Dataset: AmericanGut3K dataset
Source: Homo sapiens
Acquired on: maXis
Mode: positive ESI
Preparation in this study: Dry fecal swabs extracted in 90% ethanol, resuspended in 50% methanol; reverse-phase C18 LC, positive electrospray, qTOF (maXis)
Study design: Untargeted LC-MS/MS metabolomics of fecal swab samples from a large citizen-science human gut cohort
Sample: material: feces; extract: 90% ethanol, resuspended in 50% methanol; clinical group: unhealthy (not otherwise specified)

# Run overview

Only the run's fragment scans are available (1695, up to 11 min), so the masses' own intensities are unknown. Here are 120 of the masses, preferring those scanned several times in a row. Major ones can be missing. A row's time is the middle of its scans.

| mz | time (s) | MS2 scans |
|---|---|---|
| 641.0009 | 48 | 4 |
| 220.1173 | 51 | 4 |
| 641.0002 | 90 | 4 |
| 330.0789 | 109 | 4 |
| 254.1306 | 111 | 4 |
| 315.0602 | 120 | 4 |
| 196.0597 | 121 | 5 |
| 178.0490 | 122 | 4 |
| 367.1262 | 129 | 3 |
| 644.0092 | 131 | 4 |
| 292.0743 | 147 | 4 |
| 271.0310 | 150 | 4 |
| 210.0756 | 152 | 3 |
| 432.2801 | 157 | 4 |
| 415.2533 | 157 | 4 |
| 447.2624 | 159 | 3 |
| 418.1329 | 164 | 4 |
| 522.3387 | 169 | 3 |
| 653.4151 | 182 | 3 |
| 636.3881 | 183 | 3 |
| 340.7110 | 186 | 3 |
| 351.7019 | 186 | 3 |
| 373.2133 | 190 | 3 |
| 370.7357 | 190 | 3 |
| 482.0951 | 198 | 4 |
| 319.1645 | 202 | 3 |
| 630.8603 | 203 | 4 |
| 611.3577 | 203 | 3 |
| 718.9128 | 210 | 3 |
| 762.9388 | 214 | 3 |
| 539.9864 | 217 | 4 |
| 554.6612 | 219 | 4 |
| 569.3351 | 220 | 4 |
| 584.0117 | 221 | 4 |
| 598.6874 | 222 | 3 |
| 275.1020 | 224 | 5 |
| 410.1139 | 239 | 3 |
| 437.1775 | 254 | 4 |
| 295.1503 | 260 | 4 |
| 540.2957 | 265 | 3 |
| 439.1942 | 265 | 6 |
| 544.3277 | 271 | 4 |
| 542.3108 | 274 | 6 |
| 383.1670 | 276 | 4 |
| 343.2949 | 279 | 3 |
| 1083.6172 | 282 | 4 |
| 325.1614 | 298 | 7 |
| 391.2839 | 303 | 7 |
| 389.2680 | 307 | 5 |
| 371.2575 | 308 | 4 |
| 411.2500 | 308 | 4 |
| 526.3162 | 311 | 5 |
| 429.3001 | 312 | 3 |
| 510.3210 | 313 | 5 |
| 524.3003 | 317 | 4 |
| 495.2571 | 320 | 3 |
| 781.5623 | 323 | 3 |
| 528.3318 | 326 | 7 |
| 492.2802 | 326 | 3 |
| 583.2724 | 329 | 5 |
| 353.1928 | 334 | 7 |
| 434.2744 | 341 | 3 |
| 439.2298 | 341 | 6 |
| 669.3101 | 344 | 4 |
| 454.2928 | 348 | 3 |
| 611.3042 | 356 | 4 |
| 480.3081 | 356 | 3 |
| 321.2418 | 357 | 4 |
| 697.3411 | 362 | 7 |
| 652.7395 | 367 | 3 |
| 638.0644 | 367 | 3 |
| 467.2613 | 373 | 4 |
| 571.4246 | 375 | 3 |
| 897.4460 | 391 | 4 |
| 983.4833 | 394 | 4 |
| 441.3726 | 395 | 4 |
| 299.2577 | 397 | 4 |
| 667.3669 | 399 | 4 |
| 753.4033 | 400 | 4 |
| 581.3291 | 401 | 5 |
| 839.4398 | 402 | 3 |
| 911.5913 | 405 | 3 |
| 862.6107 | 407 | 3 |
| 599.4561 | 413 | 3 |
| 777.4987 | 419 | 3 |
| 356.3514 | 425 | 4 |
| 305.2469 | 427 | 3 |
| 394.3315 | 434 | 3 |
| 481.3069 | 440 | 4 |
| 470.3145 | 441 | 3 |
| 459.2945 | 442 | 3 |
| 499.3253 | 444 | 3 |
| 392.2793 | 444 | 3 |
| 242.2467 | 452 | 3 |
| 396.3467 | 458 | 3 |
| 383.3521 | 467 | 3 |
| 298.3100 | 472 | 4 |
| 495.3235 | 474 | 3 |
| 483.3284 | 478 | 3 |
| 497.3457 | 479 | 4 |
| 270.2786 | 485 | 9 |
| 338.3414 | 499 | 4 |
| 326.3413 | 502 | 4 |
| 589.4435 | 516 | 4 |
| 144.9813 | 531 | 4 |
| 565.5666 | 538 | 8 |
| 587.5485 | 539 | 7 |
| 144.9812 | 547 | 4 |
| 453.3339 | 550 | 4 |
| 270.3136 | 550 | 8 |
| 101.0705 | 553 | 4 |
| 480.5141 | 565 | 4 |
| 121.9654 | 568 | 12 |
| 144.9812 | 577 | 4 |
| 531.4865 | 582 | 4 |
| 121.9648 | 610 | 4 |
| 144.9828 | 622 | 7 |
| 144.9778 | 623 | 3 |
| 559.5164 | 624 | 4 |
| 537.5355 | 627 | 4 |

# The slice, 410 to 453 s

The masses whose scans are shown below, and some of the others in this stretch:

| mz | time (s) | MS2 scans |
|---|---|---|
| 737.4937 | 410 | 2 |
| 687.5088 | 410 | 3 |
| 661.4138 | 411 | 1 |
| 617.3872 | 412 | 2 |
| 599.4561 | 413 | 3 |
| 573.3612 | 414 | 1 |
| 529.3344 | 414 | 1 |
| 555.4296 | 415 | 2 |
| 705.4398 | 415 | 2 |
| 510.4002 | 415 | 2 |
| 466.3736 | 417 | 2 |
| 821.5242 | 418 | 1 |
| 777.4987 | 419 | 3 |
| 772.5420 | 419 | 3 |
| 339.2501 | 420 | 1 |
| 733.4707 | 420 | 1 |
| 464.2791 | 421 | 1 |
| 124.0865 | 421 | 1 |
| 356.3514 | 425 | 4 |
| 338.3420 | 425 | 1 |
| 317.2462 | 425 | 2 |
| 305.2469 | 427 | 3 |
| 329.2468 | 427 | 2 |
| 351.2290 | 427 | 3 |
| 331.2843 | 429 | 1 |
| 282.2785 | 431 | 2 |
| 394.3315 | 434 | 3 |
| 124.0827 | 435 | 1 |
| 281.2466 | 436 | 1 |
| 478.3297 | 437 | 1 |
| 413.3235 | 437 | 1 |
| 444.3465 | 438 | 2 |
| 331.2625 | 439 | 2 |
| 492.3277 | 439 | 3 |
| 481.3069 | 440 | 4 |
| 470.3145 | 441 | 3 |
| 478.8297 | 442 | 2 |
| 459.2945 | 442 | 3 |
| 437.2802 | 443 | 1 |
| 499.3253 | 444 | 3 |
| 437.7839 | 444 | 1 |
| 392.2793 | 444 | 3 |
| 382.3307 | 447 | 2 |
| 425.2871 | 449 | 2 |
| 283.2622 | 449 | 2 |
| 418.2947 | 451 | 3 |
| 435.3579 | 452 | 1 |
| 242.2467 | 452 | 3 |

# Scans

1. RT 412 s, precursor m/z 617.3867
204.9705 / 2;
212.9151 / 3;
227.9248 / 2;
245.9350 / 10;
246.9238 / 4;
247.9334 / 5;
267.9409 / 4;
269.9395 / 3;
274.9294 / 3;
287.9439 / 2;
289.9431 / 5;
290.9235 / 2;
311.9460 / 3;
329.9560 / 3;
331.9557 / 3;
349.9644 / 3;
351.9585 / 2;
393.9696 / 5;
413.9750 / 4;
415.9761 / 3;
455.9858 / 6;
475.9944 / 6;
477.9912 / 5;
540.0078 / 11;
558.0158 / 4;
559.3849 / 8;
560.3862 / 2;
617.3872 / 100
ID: Best ion formula, uncertain: C30H58NaO11+. This scan alone may not settle the call.

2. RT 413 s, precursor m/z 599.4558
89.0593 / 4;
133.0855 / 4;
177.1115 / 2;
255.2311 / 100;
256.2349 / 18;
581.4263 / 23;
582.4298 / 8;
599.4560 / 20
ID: Best ion formula, uncertain: C31H65O10+. What was isolated is the M+2 isotope of that ion.

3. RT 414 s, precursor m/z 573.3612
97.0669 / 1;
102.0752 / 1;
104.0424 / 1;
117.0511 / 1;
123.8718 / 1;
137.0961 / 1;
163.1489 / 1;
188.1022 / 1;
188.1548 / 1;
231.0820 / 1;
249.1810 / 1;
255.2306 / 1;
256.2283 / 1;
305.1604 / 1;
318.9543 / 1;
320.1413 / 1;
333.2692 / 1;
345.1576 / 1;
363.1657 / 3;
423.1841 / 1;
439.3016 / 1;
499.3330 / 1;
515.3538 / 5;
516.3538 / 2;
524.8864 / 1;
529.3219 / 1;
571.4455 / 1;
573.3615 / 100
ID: Best ion formula, uncertain: C28H54NaO10+. This scan alone may not settle the call.

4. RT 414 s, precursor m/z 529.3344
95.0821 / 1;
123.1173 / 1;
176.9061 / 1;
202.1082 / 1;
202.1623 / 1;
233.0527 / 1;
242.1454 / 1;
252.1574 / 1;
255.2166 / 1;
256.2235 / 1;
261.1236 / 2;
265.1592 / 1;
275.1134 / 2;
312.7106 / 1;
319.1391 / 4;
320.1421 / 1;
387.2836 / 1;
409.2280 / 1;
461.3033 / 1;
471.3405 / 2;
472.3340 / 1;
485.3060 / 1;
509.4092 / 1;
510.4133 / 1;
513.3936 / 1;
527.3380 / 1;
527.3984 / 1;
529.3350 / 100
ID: Ion formula C26H50NaO9+; adduct and structure open. This scan alone may not settle the call.

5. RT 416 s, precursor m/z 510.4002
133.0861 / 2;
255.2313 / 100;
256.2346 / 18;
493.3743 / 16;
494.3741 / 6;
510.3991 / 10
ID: Tentatively CCCCCCCCCCCCCC(=O)OCCOCCOCCOCCOCCOCCO or a related isomer (C26H52O8, [M+NH4]+).
Peaks: m/z 510.3991 precursor; m/z 255.2313 C16H31O2+

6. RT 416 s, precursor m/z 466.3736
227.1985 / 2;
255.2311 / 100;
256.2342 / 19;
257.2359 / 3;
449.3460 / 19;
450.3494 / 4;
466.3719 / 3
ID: Tentatively CCCCCCCCCCCCCC(=O)OCCOCCOCCOCCOCCO or a related isomer (C24H48O7, [M+NH4]+). Likely class: Fatty Acyls.
Peaks: m/z 466.3719 precursor; m/z 449.3460 C24H49O7+ (loss of NH3); m/z 255.2311 C16H31O2+

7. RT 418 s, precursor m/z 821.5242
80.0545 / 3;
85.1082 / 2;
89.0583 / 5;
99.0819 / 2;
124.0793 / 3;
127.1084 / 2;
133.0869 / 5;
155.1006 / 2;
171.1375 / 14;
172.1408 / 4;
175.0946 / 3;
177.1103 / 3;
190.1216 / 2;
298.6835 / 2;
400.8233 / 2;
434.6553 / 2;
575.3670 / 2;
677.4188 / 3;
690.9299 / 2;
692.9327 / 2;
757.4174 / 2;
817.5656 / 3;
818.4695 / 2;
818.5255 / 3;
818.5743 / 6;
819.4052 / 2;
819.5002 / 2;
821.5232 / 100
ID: Best ion formula, uncertain: C40H78NaO15+. This scan alone may not settle the call.

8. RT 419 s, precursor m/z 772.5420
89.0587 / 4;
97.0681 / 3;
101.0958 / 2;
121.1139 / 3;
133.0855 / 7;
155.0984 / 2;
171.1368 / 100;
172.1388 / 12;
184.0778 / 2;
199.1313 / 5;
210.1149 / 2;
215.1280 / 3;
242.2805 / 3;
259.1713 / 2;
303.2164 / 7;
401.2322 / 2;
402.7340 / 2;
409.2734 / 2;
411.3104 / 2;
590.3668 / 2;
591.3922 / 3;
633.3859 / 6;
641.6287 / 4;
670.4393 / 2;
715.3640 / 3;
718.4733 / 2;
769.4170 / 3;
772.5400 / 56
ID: [M+NH4]+ of C38H74O14; best candidate, uncertain: CCCCCCCC(=O)OCCOCCOCCOCCOCCOCCOCCOCCOCCOCCOCCOC(=O)CCCCCCC. Likely class: Glycerolipids.
Peaks: m/z 772.5400 precursor; m/z 303.2164 C16H31O5+; m/z 199.1313 C11H19O3+; m/z 171.1368 C10H19O2+; m/z 133.0855 C6H13O3+; m/z 89.0587 C4H9O2+
Chance of each structure for C38H74O14 [M+NH4]+: CCCCCCCC(=O)OCCOCCOCCOCCOCCOCCOCCOCCOCCOCCOCCOC(=O)CCCCCCC, p=0.68; CCCCCCCC(=O)OCCOCCOCCOCCOCCOCCOCCOCCOCCOCCOCCOC(=O)C(CC)CCCC, p=0.06; CCCCC(CC)C(=O)OCCOCCOCCOCCOCCOCCOCCOCCOCCOCCOCCOC(=O)C(CC)CCCC, p=0.04; other, p=0.22

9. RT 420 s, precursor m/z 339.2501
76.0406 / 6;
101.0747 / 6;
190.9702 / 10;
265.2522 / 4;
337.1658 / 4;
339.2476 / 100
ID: Best ion formula, uncertain: C18H36NaO4+.

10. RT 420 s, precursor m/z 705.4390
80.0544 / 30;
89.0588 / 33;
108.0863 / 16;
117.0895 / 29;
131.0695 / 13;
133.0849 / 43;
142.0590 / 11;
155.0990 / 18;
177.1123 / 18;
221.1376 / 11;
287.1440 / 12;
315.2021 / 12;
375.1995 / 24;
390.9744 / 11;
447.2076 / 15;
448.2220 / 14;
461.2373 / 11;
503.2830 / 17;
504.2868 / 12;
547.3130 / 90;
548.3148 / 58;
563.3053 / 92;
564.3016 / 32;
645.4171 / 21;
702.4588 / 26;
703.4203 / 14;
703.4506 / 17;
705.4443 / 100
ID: Precursor loses C2H4O2 to 645.4171. Low-mass fragments fit 89.0588 C4H9O2+.

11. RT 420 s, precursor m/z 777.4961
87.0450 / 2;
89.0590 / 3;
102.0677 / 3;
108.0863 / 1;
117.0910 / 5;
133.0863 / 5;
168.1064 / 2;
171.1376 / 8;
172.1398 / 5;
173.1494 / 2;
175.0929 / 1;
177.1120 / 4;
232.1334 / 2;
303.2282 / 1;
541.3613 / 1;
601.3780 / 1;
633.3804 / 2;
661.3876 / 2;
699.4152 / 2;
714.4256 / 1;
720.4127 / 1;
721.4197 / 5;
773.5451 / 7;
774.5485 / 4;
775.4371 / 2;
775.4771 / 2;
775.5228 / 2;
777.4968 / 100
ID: Appears at about the same time as scan 8, and together they fit one molecule, C38H74O14, as [M+NH4]+ there and [M+Na]+ here. The ion is then C38H74NaO14+.

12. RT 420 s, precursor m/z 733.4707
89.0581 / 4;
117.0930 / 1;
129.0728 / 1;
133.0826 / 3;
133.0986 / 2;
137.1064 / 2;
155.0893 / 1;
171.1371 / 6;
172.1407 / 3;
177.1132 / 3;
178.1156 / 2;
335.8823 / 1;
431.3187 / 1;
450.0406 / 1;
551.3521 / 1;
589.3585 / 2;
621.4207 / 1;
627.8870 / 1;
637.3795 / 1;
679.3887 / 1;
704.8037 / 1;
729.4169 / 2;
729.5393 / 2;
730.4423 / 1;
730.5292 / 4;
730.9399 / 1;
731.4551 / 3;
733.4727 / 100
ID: Low-mass fragments fit 137.1064 C8H13N2+.

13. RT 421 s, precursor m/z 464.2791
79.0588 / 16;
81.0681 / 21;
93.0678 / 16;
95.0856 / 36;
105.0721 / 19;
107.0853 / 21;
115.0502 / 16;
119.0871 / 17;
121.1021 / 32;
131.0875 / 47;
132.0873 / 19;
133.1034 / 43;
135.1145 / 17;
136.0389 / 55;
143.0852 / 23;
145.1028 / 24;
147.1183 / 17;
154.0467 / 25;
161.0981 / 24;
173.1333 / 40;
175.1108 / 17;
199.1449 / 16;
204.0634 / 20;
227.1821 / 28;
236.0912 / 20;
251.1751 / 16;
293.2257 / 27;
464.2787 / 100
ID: Best ion formula, uncertain: C29H38NO4+.

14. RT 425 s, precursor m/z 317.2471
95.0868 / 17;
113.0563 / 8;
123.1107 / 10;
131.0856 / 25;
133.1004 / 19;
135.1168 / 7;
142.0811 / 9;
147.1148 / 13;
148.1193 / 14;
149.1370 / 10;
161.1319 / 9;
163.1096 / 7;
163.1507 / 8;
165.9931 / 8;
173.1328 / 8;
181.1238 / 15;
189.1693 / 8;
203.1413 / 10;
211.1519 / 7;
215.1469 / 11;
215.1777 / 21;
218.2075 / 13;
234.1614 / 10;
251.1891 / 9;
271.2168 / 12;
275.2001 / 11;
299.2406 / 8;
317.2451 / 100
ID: Ion formula C21H33O2+; adduct and structure open.

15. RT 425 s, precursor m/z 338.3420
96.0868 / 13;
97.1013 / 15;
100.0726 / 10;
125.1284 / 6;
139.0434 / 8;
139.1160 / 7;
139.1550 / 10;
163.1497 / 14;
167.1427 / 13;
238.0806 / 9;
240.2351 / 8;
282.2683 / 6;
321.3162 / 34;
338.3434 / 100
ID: Low-mass fragments fit 167.1427 C11H19O+, 97.1013 C7H13+.

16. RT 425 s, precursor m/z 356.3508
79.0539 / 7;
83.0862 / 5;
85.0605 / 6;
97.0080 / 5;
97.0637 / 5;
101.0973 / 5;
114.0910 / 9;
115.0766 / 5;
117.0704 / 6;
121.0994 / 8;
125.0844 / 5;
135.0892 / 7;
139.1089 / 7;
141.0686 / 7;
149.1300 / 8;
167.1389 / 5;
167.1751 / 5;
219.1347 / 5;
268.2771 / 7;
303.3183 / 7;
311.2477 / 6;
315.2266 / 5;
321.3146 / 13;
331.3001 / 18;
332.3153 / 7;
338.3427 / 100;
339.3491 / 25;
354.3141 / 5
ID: Best ion formula, uncertain: C22H46NO2+.

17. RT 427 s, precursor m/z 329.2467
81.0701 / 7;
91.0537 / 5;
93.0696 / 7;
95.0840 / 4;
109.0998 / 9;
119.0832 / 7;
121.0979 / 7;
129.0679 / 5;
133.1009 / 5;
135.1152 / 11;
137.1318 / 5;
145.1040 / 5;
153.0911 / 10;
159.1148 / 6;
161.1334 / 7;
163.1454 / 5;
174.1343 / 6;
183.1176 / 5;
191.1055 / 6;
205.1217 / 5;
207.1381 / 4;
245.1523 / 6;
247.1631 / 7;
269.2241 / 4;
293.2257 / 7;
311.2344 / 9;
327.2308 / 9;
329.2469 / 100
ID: Ion formula C22H33O2+; adduct and structure open.

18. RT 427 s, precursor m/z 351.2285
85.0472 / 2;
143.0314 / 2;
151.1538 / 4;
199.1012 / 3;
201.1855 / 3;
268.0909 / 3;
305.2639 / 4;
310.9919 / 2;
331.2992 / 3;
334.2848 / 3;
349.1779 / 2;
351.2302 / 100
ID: Best ion formula, uncertain: C22H32NaO2+. This ion alone may not settle the call.

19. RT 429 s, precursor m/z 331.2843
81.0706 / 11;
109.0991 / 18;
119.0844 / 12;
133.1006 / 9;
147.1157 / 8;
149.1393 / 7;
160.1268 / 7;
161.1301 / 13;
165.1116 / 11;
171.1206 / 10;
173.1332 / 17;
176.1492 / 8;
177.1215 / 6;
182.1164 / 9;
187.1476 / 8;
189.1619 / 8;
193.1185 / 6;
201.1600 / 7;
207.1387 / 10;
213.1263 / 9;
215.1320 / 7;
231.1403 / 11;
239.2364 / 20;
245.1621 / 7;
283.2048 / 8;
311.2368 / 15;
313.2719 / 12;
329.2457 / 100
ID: Best ion formula, uncertain: C19H39O4+. Some main peaks are unassigned, so the spectrum may be mixed.

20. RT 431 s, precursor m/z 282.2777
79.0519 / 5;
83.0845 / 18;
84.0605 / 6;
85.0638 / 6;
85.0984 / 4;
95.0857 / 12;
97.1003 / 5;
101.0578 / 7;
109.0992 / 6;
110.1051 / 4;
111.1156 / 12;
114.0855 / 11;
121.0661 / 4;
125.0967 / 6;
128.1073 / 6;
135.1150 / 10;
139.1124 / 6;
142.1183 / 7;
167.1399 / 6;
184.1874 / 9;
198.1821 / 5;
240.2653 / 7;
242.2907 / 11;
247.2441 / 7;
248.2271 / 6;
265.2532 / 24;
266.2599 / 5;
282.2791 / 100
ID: Ion formula C18H36NO+; adduct and structure open.

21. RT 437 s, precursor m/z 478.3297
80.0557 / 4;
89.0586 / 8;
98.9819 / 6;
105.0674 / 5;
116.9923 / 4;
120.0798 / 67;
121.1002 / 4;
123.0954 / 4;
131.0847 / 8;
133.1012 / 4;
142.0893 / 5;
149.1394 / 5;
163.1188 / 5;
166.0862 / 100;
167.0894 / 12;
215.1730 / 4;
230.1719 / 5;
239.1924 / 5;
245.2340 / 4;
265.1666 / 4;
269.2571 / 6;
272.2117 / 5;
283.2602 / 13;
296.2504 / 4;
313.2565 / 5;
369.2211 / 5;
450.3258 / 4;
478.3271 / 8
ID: C31H44NO3+; most likely C31H43NO3 as [M+H]+. No structure assigned.
Peaks: m/z 478.3271 precursor; m/z 166.0862 C9H12NO2+; m/z 131.0847 C10H11+; m/z 121.1002 C9H13+; m/z 120.0798 C8H10N+

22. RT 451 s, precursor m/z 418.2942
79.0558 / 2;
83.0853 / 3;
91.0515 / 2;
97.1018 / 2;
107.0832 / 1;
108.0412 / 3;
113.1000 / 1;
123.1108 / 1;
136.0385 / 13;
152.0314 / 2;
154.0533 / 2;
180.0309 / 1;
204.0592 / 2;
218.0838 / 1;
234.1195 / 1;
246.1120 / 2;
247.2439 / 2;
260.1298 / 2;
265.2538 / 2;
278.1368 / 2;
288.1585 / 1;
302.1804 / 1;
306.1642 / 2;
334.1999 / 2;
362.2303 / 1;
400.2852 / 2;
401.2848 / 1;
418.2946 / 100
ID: Ion formula C25H40NO4+; adduct and structure open.
Peaks: m/z 418.2946 precursor; m/z 362.2303 C21H32NO4+ (loss of C4H8); m/z 334.1999 C19H28NO4+ (loss of C6H12); m/z 288.1585 C17H22NO3+; m/z 278.1368 C15H20NO4+; m/z 246.1120 C14H16NO3+; m/z 136.0385 C7H6NO2+; m/z 83.0853 C6H11+

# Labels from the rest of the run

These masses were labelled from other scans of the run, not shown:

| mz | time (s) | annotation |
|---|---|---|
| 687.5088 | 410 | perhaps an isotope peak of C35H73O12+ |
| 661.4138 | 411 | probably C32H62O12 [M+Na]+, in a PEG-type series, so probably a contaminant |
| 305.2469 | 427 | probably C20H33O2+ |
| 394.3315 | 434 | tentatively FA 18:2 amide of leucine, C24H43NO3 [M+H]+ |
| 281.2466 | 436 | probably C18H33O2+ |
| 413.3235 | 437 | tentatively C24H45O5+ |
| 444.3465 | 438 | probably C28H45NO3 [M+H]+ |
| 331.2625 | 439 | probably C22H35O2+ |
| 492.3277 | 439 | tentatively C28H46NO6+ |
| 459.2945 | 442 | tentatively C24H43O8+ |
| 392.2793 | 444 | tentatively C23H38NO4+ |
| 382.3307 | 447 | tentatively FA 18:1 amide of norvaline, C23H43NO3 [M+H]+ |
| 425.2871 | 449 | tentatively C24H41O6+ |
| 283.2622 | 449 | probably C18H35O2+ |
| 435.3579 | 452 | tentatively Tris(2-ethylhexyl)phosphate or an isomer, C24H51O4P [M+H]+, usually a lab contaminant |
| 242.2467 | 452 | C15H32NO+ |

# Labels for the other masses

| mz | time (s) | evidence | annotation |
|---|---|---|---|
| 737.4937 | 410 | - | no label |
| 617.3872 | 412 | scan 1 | tentatively C30H58NaO11+, in a PEG-type series, so probably a contaminant |
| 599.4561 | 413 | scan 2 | perhaps an isotope peak of C31H65O10+ |
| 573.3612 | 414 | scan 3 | tentatively C28H54NaO10+, in a PEG-type series, so probably a contaminant |
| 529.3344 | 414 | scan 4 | probably C26H50NaO9+, in a PEG-type series, so probably a contaminant |
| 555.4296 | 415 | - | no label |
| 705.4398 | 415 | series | probably an ethoxylated polymer, one of a series 44.026 Da apart in neutral mass |
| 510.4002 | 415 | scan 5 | tentatively CCCCCCCCCCCCCC(=O)OCCOCCOCCOCCOCCOCCO or an isomer, C26H52O8 [M+NH4]+, usually a lab contaminant |
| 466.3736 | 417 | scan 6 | tentatively CCCCCCCCCCCCCC(=O)OCCOCCOCCOCCOCCO or an isomer, C24H48O7 [M+NH4]+, usually a lab contaminant |
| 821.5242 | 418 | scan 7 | tentatively C40H78NaO15+ |
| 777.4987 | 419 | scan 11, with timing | probably [M+Na]+ of the molecule that gives 772.5420 (C38H74O14), usually a lab contaminant |
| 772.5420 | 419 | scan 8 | tentatively CCCCCCCC(=O)OCCOCCOCCOCCOCCOCCOCCOCCOCCOCCOCCOC(=O)CCCCCCC, C38H74O14 [M+NH4]+, usually a lab contaminant |
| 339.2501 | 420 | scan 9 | tentatively C18H36NaO4+ |
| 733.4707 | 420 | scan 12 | no label |
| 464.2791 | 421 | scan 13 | tentatively C29H38NO4+ |
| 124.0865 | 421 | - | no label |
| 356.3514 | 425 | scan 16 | tentatively C22H46NO2+ |
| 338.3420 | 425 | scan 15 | no label |
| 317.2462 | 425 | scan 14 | probably C21H33O2+ |
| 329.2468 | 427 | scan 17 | probably C22H33O2+ |
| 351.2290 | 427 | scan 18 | tentatively C22H32NaO2+ |
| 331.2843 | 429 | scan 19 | tentatively C19H39O4+ (the spectrum may be mixed) |
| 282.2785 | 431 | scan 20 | probably C18H36NO+ |
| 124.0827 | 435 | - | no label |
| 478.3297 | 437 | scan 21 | probably C31H43NO3 [M+H]+ |
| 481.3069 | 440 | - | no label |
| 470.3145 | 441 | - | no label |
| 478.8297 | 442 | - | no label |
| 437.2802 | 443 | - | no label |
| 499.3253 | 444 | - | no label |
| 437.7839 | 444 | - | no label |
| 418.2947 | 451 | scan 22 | C25H40NO4+ |

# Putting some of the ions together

- At 419 s, 2 masses probably come from one molecule, tentatively CCCCCCCC(=O)OCCOCCOCCOCCOCCOCCOCCOCCOCCOCCOCCOC(=O)CCCCCCC (C38H74O14), usually a lab contaminant: 772.5420 [M+NH4]+ and 777.4987 [M+Na]+.